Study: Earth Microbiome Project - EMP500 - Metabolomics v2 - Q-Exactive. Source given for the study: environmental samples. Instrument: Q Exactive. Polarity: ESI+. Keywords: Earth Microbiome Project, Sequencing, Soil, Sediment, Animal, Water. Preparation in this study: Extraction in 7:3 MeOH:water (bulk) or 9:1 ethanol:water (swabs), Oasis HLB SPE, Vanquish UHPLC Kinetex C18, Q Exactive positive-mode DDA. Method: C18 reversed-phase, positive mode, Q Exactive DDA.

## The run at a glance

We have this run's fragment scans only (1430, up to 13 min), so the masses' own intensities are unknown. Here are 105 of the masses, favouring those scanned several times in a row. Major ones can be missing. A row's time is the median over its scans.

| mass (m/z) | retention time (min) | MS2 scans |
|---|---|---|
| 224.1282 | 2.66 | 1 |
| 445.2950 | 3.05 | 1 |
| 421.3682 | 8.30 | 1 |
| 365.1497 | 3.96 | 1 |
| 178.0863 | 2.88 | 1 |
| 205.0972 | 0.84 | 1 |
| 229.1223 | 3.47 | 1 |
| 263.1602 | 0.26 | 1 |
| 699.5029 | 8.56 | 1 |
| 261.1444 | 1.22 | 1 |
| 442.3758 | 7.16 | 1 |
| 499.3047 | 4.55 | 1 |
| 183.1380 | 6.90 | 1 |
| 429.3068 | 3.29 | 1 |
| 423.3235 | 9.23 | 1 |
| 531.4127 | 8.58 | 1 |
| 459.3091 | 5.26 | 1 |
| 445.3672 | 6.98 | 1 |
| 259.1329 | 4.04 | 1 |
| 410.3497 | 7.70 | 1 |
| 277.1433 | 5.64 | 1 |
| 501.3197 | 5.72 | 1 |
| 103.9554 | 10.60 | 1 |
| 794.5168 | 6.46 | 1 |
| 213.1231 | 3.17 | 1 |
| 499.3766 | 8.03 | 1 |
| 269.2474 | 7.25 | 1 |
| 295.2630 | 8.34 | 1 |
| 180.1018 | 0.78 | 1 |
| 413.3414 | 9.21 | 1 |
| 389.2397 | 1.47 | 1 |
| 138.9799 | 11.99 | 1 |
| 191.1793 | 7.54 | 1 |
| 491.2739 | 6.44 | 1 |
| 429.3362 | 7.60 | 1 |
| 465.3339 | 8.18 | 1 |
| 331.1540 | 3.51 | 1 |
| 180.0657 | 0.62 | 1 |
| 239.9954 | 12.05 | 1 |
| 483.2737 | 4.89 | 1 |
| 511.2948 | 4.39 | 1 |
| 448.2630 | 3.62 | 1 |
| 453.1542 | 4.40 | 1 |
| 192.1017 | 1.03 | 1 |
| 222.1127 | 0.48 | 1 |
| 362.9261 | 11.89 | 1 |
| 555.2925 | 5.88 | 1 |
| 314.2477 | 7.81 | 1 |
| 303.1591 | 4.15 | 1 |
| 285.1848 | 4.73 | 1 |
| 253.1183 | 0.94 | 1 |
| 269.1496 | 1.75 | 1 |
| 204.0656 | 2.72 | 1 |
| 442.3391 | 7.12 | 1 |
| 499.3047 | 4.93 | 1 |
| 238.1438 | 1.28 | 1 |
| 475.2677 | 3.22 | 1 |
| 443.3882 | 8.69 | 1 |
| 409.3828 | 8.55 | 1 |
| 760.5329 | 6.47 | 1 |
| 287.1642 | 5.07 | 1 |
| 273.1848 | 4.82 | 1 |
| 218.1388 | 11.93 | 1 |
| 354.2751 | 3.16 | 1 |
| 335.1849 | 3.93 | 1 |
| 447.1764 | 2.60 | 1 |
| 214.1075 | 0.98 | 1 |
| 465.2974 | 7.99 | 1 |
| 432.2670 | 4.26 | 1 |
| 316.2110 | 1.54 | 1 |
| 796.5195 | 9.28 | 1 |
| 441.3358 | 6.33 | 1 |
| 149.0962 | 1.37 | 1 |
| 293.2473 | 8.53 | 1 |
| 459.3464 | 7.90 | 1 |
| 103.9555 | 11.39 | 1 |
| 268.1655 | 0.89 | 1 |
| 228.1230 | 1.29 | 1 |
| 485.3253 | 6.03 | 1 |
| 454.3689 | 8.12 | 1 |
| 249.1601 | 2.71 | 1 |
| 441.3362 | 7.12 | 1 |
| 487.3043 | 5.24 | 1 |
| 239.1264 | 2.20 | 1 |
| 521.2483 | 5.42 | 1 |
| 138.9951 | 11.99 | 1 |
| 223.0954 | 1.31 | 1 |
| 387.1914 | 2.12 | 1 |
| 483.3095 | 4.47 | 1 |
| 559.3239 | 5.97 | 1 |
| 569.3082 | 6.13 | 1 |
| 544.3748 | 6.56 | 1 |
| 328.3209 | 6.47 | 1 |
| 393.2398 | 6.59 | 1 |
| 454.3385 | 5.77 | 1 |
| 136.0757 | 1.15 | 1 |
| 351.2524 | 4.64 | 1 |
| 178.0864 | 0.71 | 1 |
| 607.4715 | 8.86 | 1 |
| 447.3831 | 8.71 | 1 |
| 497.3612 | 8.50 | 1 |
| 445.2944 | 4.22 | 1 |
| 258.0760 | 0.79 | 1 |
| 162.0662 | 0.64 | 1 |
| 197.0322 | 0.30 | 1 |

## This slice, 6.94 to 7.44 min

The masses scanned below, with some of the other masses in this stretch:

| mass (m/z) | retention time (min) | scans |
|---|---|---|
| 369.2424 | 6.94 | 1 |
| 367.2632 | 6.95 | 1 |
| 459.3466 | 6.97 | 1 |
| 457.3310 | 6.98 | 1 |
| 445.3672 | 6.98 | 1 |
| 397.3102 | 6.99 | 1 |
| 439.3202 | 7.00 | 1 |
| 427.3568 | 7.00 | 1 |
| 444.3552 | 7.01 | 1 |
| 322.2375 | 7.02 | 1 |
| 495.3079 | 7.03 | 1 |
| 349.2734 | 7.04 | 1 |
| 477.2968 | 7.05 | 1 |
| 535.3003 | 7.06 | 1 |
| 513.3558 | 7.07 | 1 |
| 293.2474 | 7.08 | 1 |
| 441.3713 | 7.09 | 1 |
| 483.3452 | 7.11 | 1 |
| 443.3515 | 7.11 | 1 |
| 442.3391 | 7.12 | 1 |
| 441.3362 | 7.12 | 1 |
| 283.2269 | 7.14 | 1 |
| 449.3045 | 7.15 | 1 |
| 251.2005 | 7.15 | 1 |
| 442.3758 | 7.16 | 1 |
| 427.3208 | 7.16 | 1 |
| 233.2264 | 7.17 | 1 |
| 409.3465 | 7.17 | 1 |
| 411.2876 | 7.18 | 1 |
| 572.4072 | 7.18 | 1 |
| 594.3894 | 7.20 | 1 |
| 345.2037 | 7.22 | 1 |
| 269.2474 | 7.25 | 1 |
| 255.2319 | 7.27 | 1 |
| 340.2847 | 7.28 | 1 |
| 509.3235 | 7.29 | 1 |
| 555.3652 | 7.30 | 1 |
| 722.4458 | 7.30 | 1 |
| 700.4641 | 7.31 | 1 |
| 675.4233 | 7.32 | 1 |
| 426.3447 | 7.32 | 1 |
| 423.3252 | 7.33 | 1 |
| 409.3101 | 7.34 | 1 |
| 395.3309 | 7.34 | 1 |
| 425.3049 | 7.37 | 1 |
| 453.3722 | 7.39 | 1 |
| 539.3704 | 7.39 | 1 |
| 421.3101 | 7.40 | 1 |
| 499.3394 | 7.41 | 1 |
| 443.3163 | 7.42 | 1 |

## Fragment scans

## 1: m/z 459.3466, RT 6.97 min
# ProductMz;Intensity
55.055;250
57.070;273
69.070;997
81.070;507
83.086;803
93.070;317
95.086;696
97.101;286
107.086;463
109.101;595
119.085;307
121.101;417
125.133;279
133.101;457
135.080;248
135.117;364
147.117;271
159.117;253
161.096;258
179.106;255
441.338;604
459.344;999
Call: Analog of Ergosterol peroxide (CC(C)C(C)C=CC(C)C1CCC2C1(C)CCC1C23C=CC2(CC(O)CCC12C)OO3); mass difference +30.0106, +CH2O. Formula C29H46O4, [M+H]+. Treat the relationship as a lead only.
Peaks: 459.344 precursor; 441.338 C29H45O3+ loss of H2O; 179.106 C11H15O2+; 161.096 C11H13O+; 135.080 C9H11O+; 119.085 C9H11+; 109.101 C8H13+; 107.086 C8H11+; 97.101 C7H13+; 95.086 C7H11+; 93.070 C7H9+; 83.086 C6H11+; 81.070 C6H9+; 69.070 C5H9+; 57.070 C4H9+; 55.055 C4H7+

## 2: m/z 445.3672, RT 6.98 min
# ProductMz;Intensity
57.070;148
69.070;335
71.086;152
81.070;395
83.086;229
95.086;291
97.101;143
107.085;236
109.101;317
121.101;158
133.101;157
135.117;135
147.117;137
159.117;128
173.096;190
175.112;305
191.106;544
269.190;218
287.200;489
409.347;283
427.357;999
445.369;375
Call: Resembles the [M+H-H2O]+ spectrum of cholestan-6-oxo-3,5-diol (LMST01010126) (CC(C)CCCC(C)C1CCC2C3CC(=O)C4(O)CC(O)CCC4(C)C3CCC12C, m/z 401.3414); the precursor differs by +C2H4O. Ion formula C29H49O3+. The formula is firmer than the structure.
Peaks: 445.369 precursor; 427.357 C29H47O2+ loss of H2O; 409.347 C29H45O+ loss of 2 H2O; 175.112 C12H15O+; 109.101 C8H13+; 107.085 C8H11+; 97.101 C7H13+; 95.086 C7H11+; 83.086 C6H11+; 81.070 C6H9+; 71.086 C5H11+; 69.070 C5H9+; 57.070 C4H9+

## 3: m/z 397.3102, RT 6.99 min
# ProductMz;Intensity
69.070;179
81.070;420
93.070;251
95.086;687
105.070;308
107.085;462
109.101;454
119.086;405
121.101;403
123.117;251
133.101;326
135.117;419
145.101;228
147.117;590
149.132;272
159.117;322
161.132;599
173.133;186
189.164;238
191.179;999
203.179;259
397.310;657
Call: Level 3: related to the [M+H-H2O]+ ion of Trametenolic acid, CC(C)=CCCC(C(=O)O)C1CCC2(C)C3=C(CCC12C)C1(C)CCC(O)C(C)(C)C1CC3, with -C3H6 (-42.0470 Da). Ion formula C27H41O2+.
Peaks: 397.310 precursor; 203.179 C15H23+; 191.179 C14H23+; 189.164 C14H21+; 149.132 C11H17+; 119.086 C9H11+; 109.101 C8H13+; 107.085 C8H11+; 105.070 C8H9+; 95.086 C7H11+; 93.070 C7H9+; 81.070 C6H9+; 69.070 C5H9+

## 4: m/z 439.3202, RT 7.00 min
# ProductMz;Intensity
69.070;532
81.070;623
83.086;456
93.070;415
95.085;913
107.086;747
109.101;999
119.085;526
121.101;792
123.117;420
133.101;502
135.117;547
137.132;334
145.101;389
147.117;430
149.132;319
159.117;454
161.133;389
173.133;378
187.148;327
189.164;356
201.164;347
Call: The ion is C29H43O3+. Estimated probability 0.99.
Peaks: 201.164 C15H21+; 189.164 C14H21+; 187.148 C14H19+; 149.132 C11H17+; 137.132 C10H17+; 119.085 C9H11+; 109.101 C8H13+; 107.086 C8H11+; 95.085 C7H11+; 93.070 C7H9+; 83.086 C6H11+; 81.070 C6H9+; 69.070 C5H9+

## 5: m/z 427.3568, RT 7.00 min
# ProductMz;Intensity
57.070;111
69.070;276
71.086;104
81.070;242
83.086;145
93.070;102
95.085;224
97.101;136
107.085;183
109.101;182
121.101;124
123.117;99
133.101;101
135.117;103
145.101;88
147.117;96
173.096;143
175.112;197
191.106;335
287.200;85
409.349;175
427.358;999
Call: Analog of Ergosterol peroxide (CC(C)C(C)C=CC(C)C1CCC2C1(C)CCC1C23C=CC2(CC(O)CCC12C)OO3); mass difference -1.9793, +CH2 -O. So [M+H]+ of C29H46O2. The scaffold is a hypothesis.
Peaks: 427.358 precursor; 191.106 C12H15O2+; 175.112 C12H15O+; 173.096 C12H13O+; 109.101 C8H13+; 107.085 C8H11+; 97.101 C7H13+; 95.085 C7H11+; 93.070 C7H9+; 83.086 C6H11+; 81.070 C6H9+; 69.070 C5H9+; 57.070 C4H9+

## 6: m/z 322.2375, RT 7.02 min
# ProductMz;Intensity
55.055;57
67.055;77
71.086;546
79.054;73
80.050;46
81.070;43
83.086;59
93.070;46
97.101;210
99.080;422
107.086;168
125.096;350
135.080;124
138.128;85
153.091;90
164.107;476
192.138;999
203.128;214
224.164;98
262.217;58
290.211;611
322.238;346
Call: C19H32NO3+; most likely C19H31NO3 as [M+H]+. No structure assigned. Estimated probability 0.99. Class: Organooxygen compounds.
Peaks: 322.238 precursor; 290.211 C18H28NO2+ loss of CH4O; 262.217 C17H28NO+ loss of C2H4O2; 224.164 C13H22NO2+ loss of C6H10O; 192.138 C12H18NO+; 164.107 C10H14NO+; 153.091 C9H13O2+; 138.128 C9H16N+; 135.080 C9H11O+; 125.096 C8H13O+; 107.086 C8H11+; 99.080 C6H11O+; 97.101 C7H13+; 93.070 C7H9+; 83.086 C6H11+; 81.070 C6H9+; 80.050 C5H6N+; 79.054 C6H7+; 71.086 C5H11+; 67.055 C5H7+; 55.055 C4H7+

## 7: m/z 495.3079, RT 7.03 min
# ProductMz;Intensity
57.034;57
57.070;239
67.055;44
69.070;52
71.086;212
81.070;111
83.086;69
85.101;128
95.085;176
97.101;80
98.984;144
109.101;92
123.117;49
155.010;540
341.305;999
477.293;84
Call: The ion is C24H48O8P+. Estimated probability 0.93.
Peaks: 341.305 C21H41O3+; 155.010 C3H8O5P+; 109.101 C8H13+; 98.984 H4O4P+; 97.101 C7H13+; 95.085 C7H11+; 85.101 C6H13+; 83.086 C6H11+; 81.070 C6H9+; 71.086 C5H11+; 69.070 C5H9+; 67.055 C5H7+; 57.070 C4H9+; 57.034 C3H5O+

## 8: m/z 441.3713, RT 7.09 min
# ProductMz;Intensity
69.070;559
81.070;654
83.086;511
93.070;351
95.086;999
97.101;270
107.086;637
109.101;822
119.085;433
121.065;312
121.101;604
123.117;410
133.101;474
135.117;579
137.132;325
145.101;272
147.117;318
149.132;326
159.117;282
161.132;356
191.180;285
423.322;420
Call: The ion is C30H49O2+. Estimated probability 1.00.
Chance of each structure for C30H48O2 [M+H]+: allobetulone, CC1(C)CCC23CCC4(C)C(CCC5C6(C)CCC(=O)C(C)(C)C6CCC54C)C2C1OC3, p=8%; Betulinaldehyde, C=C(C)C1CCC2(C=O)CCC3(C)C(CCC4C5(C)CCC(O)C(C)(C)C5CCC43C)C12, p=4%; CC1(C)CCC23CCC4(C)C(CCC5C6(C)C(=O)CCC(C)(C)C6CCC54C)C2C1OC3, p=4%; C=C(C=O)C1CCC2(C)CCC3(C)C(CCC4C5(C)CCC(O)C(C)(C)C5CCC43C)C12, p=3%; none of these, p=81%
Peaks: 191.180 C14H23+; 149.132 C11H17+; 137.132 C10H17+; 121.065 C8H9O+; 119.085 C9H11+; 109.101 C8H13+; 107.086 C8H11+; 97.101 C7H13+; 95.086 C7H11+; 93.070 C7H9+; 83.086 C6H11+; 81.070 C6H9+; 69.070 C5H9+

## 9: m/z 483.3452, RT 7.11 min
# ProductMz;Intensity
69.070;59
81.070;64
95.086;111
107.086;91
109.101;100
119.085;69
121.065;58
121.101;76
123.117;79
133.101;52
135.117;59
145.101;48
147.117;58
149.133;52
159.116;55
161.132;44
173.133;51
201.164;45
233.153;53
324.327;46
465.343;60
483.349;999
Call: The ion is C31H47O4+. Estimated probability 1.00.
Peaks: 483.349 precursor; 233.153 C15H21O2+; 201.164 C15H21+; 149.133 C11H17+; 121.065 C8H9O+; 119.085 C9H11+; 109.101 C8H13+; 107.086 C8H11+; 95.086 C7H11+; 81.070 C6H9+; 69.070 C5H9+

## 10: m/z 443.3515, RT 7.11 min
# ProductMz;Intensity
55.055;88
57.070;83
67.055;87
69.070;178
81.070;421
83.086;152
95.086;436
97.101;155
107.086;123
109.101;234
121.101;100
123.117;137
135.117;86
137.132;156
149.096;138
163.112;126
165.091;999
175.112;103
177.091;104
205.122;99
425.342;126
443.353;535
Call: The ion is C29H47O3+. Estimated probability 0.99.
Peaks: 443.353 precursor; 425.342 C29H45O2+ loss of H2O; 205.122 C13H17O2+; 177.091 C11H13O2+; 175.112 C12H15O+; 165.091 C10H13O2+; 163.112 C11H15O+; 149.096 C10H13O+; 137.132 C10H17+; 109.101 C8H13+; 107.086 C8H11+; 97.101 C7H13+; 95.086 C7H11+; 83.086 C6H11+; 81.070 C6H9+; 69.070 C5H9+; 67.055 C5H7+; 57.070 C4H9+; 55.055 C4H7+

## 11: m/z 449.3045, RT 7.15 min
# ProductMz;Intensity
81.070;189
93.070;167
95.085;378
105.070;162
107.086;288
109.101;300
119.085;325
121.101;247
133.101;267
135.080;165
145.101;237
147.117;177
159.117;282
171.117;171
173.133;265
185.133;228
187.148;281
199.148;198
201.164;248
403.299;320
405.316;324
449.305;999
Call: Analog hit: enoxolone | CC1(C(=O)O)CCC2(C)CCC3(C)C(=CC(=O)C4C5(C)CCC(O)C(C)(C)C5CCC43C)C2C1 | [M+H-H2O]+ | delta -4.0313 | -H4. That gives C30H41O3+. The scaffold is a hypothesis.
Peaks: 449.305 precursor; 403.299 C29H39O+ loss of CH2O2; 201.164 C15H21+; 199.148 C15H19+; 187.148 C14H19+; 185.133 C14H17+; 171.117 C13H15+; 135.080 C9H11O+; 119.085 C9H11+; 109.101 C8H13+; 107.086 C8H11+; 105.070 C8H9+; 95.085 C7H11+; 93.070 C7H9+; 81.070 C6H9+

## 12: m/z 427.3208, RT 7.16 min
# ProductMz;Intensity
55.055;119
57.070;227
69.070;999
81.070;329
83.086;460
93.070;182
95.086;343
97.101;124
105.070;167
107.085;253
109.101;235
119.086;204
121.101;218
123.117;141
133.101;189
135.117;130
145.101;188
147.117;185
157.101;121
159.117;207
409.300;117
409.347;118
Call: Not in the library, but it fragments like Ergosterol peroxide (CC(C)C(C)C=CC(C)C1CCC2C1(C)CCC1C23C=CC2(CC(O)CCC12C)OO3) offset by -2.0157 = -H2. Likely C28H42O3, observed as [M+H]+. Reads as two fewer hydrogens (one more ring or double bond). Treat the relationship as a lead only.
Peaks: 157.101 C12H13+; 119.086 C9H11+; 109.101 C8H13+; 107.085 C8H11+; 105.070 C8H9+; 97.101 C7H13+; 95.086 C7H11+; 93.070 C7H9+; 83.086 C6H11+; 81.070 C6H9+; 69.070 C5H9+; 57.070 C4H9+; 55.055 C4H7+

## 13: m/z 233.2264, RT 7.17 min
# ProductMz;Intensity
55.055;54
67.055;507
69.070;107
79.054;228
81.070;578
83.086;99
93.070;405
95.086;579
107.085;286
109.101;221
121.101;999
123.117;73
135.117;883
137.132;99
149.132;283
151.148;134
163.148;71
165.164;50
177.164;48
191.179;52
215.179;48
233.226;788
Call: The ion is C17H29+. Estimated probability 1.00.
Peaks: 233.226 precursor; 191.179 C14H23+ loss of C3H6; 177.164 C13H21+ loss of C4H8; 165.164 C12H21+ loss of C5H8; 163.148 C12H19+ loss of C5H10; 151.148 C11H19+ loss of C6H10; 149.132 C11H17+ loss of C6H12; 137.132 C10H17+ loss of C7H12; 109.101 C8H13+; 107.085 C8H11+; 95.086 C7H11+; 93.070 C7H9+; 83.086 C6H11+; 81.070 C6H9+; 79.054 C6H7+; 69.070 C5H9+; 67.055 C5H7+; 55.055 C4H7+

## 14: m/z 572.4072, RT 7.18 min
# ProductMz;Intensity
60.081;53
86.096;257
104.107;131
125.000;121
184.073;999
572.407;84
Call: A weak lead: LPC 23:2 or its isomer PC O-23:2, C31H60NO7P, [M+H-H2O]+. Estimated probability 0.60.
Peaks: 572.407 precursor; 184.073 C5H15NO4P+; 125.000 C2H6O4P+; 104.107 C5H14NO+; 86.096 C5H12N+; 60.081 C3H10N+

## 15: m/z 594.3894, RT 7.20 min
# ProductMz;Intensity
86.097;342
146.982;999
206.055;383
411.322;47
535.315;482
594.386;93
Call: C31H58NNaO6P+; most likely C31H58NO6P as [M+Na]+. No structure assigned. Estimated probability 0.71.
Peaks: 594.386 precursor; 535.315 C28H49NaO6P+ loss of C3H9N; 206.055 C5H14NNaO4P+; 146.982 C2H5NaO4P+; 86.097 C5H12N+

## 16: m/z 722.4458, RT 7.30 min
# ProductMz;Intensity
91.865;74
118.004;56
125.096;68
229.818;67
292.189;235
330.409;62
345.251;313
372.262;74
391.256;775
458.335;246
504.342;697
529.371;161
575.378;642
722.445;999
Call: Likely Scopularide b, CCCCCCCCC(C)C1CC(=O)NCC(=O)NC(C(C)C)C(=O)NC(CC(C)C)C(=O)NC(C)C(=O)NC(Cc2ccccc2)C(=O)O1 or a close isomer (C38H61N5O7, [M+Na]+). Estimated probability 0.71.
Chance of each structure for C38H61N5O7 [M+Na]+: Scopularide b, CCCCCCCCC(C)C1CC(=O)NCC(=O)NC(C(C)C)C(=O)NC(CC(C)C)C(=O)NC(C)C(=O)NC(Cc2ccccc2)C(=O)O1, p=44%; CCCCCCCC(C)C1CC(=O)NCC(=O)NC(CC(C)C)C(=O)NC(CC(C)C)C(=O)NC(C)C(=O)NC(Cc2ccccc2)C(=O)O1 (in silico), p=3%; none of these, p=53%
Peaks: 722.445 precursor; 575.378 C29H52N4NaO6+; 529.371 C28H50N4NaO4+; 458.335 C25H45N3NaO3+; 345.251 C19H34N2NaO2+; 292.189 C15H27NNaO3+; 125.096 C8H13O+

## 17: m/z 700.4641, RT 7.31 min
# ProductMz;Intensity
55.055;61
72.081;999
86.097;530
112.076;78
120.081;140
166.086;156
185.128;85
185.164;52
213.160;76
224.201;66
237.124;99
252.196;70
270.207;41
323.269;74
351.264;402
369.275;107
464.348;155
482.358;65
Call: Elutes with scan 16, and together they fit one molecule, C38H61N5O7, as [M+Na]+ there and [M+H]+ here. So this ion is probably C38H62N5O7+.
Chance of each structure for C38H61N5O7 [M+H]+: Scopularide b, CCCCCCCCC(C)C1CC(=O)NCC(=O)NC(C(C)C)C(=O)NC(CC(C)C)C(=O)NC(C)C(=O)NC(Cc2ccccc2)C(=O)O1, p=25%; CCCCCC(C)CC(C)C1CC(=O)NCC(=O)NC(C(C)C)C(=O)NC(CC(C)C)C(=O)NC(C)C(=O)NC(Cc2ccccc2)C(=O)O1 (in silico), p=5%; none of these, p=70%
Peaks: 482.358 C26H48N3O5+; 464.348 C26H46N3O4+; 369.275 C20H37N2O4+; 351.264 C20H35N2O3+; 323.269 C19H35N2O2+; 270.207 C15H28NO3+; 252.196 C15H26NO2+; 237.124 C12H17N2O3+; 224.201 C14H26NO+; 213.160 C11H21N2O2+; 185.164 C10H21N2O+; 185.128 C9H17N2O2+; 166.086 C9H12NO2+; 120.081 C8H10N+; 112.076 C6H10NO+; 86.097 C5H12N+; 72.081 C4H10N+; 55.055 C4H7+

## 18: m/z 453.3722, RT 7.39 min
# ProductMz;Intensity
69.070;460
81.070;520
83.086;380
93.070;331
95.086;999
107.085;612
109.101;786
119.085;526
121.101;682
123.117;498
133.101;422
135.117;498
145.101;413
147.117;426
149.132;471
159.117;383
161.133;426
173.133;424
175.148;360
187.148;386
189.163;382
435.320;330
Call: The ion is C31H49O2+. Estimated probability 1.00. Class: Prenol lipids.
Peaks: 189.163 C14H21+; 187.148 C14H19+; 175.148 C13H19+; 149.132 C11H17+; 119.085 C9H11+; 109.101 C8H13+; 107.085 C8H11+; 95.086 C7H11+; 93.070 C7H9+; 83.086 C6H11+; 81.070 C6H9+; 69.070 C5H9+

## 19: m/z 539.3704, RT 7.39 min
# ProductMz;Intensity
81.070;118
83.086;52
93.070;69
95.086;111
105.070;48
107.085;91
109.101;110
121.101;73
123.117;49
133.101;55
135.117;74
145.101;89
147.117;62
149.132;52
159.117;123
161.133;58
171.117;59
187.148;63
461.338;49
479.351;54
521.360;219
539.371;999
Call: C32H52NaO5+; most likely C32H52O5 as [M+Na]+. No structure assigned. Estimated probability 0.97.
Peaks: 539.371 precursor; 521.360 C32H50NaO4+ loss of H2O; 461.338 C30H46NaO2+ loss of C2H6O3; 187.148 C14H19+; 171.117 C13H15+; 149.132 C11H17+; 109.101 C8H13+; 107.085 C8H11+; 105.070 C8H9+; 95.086 C7H11+; 93.070 C7H9+; 83.086 C6H11+; 81.070 C6H9+

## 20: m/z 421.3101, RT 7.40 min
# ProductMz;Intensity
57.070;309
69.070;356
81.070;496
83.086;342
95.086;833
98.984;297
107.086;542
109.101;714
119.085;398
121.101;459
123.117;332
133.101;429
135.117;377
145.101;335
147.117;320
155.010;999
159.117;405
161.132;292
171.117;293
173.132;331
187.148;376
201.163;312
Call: The ion is C29H41O2+. Estimated probability 1.00.
Peaks: 201.163 C15H21+; 187.148 C14H19+; 171.117 C13H15+; 119.085 C9H11+; 109.101 C8H13+; 107.086 C8H11+; 95.086 C7H11+; 83.086 C6H11+; 81.070 C6H9+; 69.070 C5H9+; 57.070 C4H9+

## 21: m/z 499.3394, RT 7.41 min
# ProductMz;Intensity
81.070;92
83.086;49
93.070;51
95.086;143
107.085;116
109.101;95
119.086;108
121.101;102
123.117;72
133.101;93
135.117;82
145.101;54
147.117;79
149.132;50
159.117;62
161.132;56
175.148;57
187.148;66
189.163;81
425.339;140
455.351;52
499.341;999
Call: The ion is C29H48NaO5+. This ion alone may not settle the call. Estimated probability 0.95.
Peaks: 499.341 precursor; 455.351 C28H48NaO3+ loss of CO2; 425.339 C27H46NaO2+ loss of C2H2O3; 189.163 C14H21+; 187.148 C14H19+; 175.148 C13H19+; 149.132 C11H17+; 119.086 C9H11+; 109.101 C8H13+; 107.085 C8H11+; 95.086 C7H11+; 93.070 C7H9+; 83.086 C6H11+; 81.070 C6H9+

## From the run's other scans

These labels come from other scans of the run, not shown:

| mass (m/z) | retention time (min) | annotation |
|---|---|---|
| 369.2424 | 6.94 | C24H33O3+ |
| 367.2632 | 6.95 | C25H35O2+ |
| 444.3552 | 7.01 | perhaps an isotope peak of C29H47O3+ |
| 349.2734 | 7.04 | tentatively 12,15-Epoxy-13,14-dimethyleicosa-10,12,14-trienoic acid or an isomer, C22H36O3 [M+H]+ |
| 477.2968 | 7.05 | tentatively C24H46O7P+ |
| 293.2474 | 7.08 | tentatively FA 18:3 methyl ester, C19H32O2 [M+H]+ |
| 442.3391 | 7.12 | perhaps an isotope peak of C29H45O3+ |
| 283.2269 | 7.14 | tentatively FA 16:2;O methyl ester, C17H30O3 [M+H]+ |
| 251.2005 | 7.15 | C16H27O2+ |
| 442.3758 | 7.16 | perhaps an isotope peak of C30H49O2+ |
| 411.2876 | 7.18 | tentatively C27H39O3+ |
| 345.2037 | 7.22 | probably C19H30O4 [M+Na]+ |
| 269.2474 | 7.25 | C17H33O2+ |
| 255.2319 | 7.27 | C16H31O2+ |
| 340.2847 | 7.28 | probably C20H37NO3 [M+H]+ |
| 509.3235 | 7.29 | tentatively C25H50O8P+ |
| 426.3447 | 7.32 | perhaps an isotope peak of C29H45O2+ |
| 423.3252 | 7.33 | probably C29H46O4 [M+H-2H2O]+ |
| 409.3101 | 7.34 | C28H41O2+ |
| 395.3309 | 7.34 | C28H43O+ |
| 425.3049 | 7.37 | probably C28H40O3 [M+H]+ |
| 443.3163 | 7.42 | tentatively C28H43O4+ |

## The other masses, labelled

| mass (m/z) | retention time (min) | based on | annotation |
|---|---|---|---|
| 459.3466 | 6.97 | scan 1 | probably C29H46O4 [M+H]+ |
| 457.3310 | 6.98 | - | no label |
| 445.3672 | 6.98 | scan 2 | C29H49O3+ |
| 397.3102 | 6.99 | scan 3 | C27H41O2+ |
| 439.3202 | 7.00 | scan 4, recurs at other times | C29H43O3+ (perhaps background, or a peak's tail) |
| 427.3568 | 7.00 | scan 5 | probably C29H46O2 [M+H]+ |
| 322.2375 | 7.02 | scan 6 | probably C19H31NO3 [M+H]+ |
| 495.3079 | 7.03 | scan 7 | C24H48O8P+ |
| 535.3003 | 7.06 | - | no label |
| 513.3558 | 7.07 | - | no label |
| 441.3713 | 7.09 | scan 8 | C30H49O2+ |
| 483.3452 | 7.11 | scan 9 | C31H47O4+ |
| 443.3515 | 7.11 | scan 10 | C29H47O3+ |
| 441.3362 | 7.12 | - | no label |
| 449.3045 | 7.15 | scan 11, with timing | C30H41O3+, though it may just be [M+Na]+ of the molecule that gives 427.3208 (C28H42O3) |
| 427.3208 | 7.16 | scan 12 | probably C28H42O3 [M+H]+ |
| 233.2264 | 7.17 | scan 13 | C17H29+ |
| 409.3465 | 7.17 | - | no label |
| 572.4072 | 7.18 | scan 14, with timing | tentatively LPC 23:2 or its isomer PC O-23:2, C31H60NO7P [M+H-H2O]+, though it may just be [M+H]+ of the molecule that gives 594.3894 (C31H58NO6P) |
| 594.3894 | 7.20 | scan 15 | probably C31H58NO6P [M+Na]+ |
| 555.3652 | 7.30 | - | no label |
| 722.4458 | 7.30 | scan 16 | likely Scopularide b or an isomer, C38H61N5O7 [M+Na]+ |
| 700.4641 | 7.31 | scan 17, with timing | probably [M+H]+ of the molecule that gives 722.4458 (likely Scopularide b or an isomer) |
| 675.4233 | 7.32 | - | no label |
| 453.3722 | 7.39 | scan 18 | C31H49O2+ |
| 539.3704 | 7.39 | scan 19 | probably C32H52O5 [M+Na]+ |
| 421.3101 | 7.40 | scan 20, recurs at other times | C29H41O2+ (perhaps background, or a peak's tail) |
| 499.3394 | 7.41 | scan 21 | probably C29H48NaO5+ |

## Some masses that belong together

- At 7.30 min, 2 masses probably come from one molecule, likely Scopularide b or an isomer (C38H61N5O7): 722.4458 [M+Na]+ and 700.4641 [M+H]+.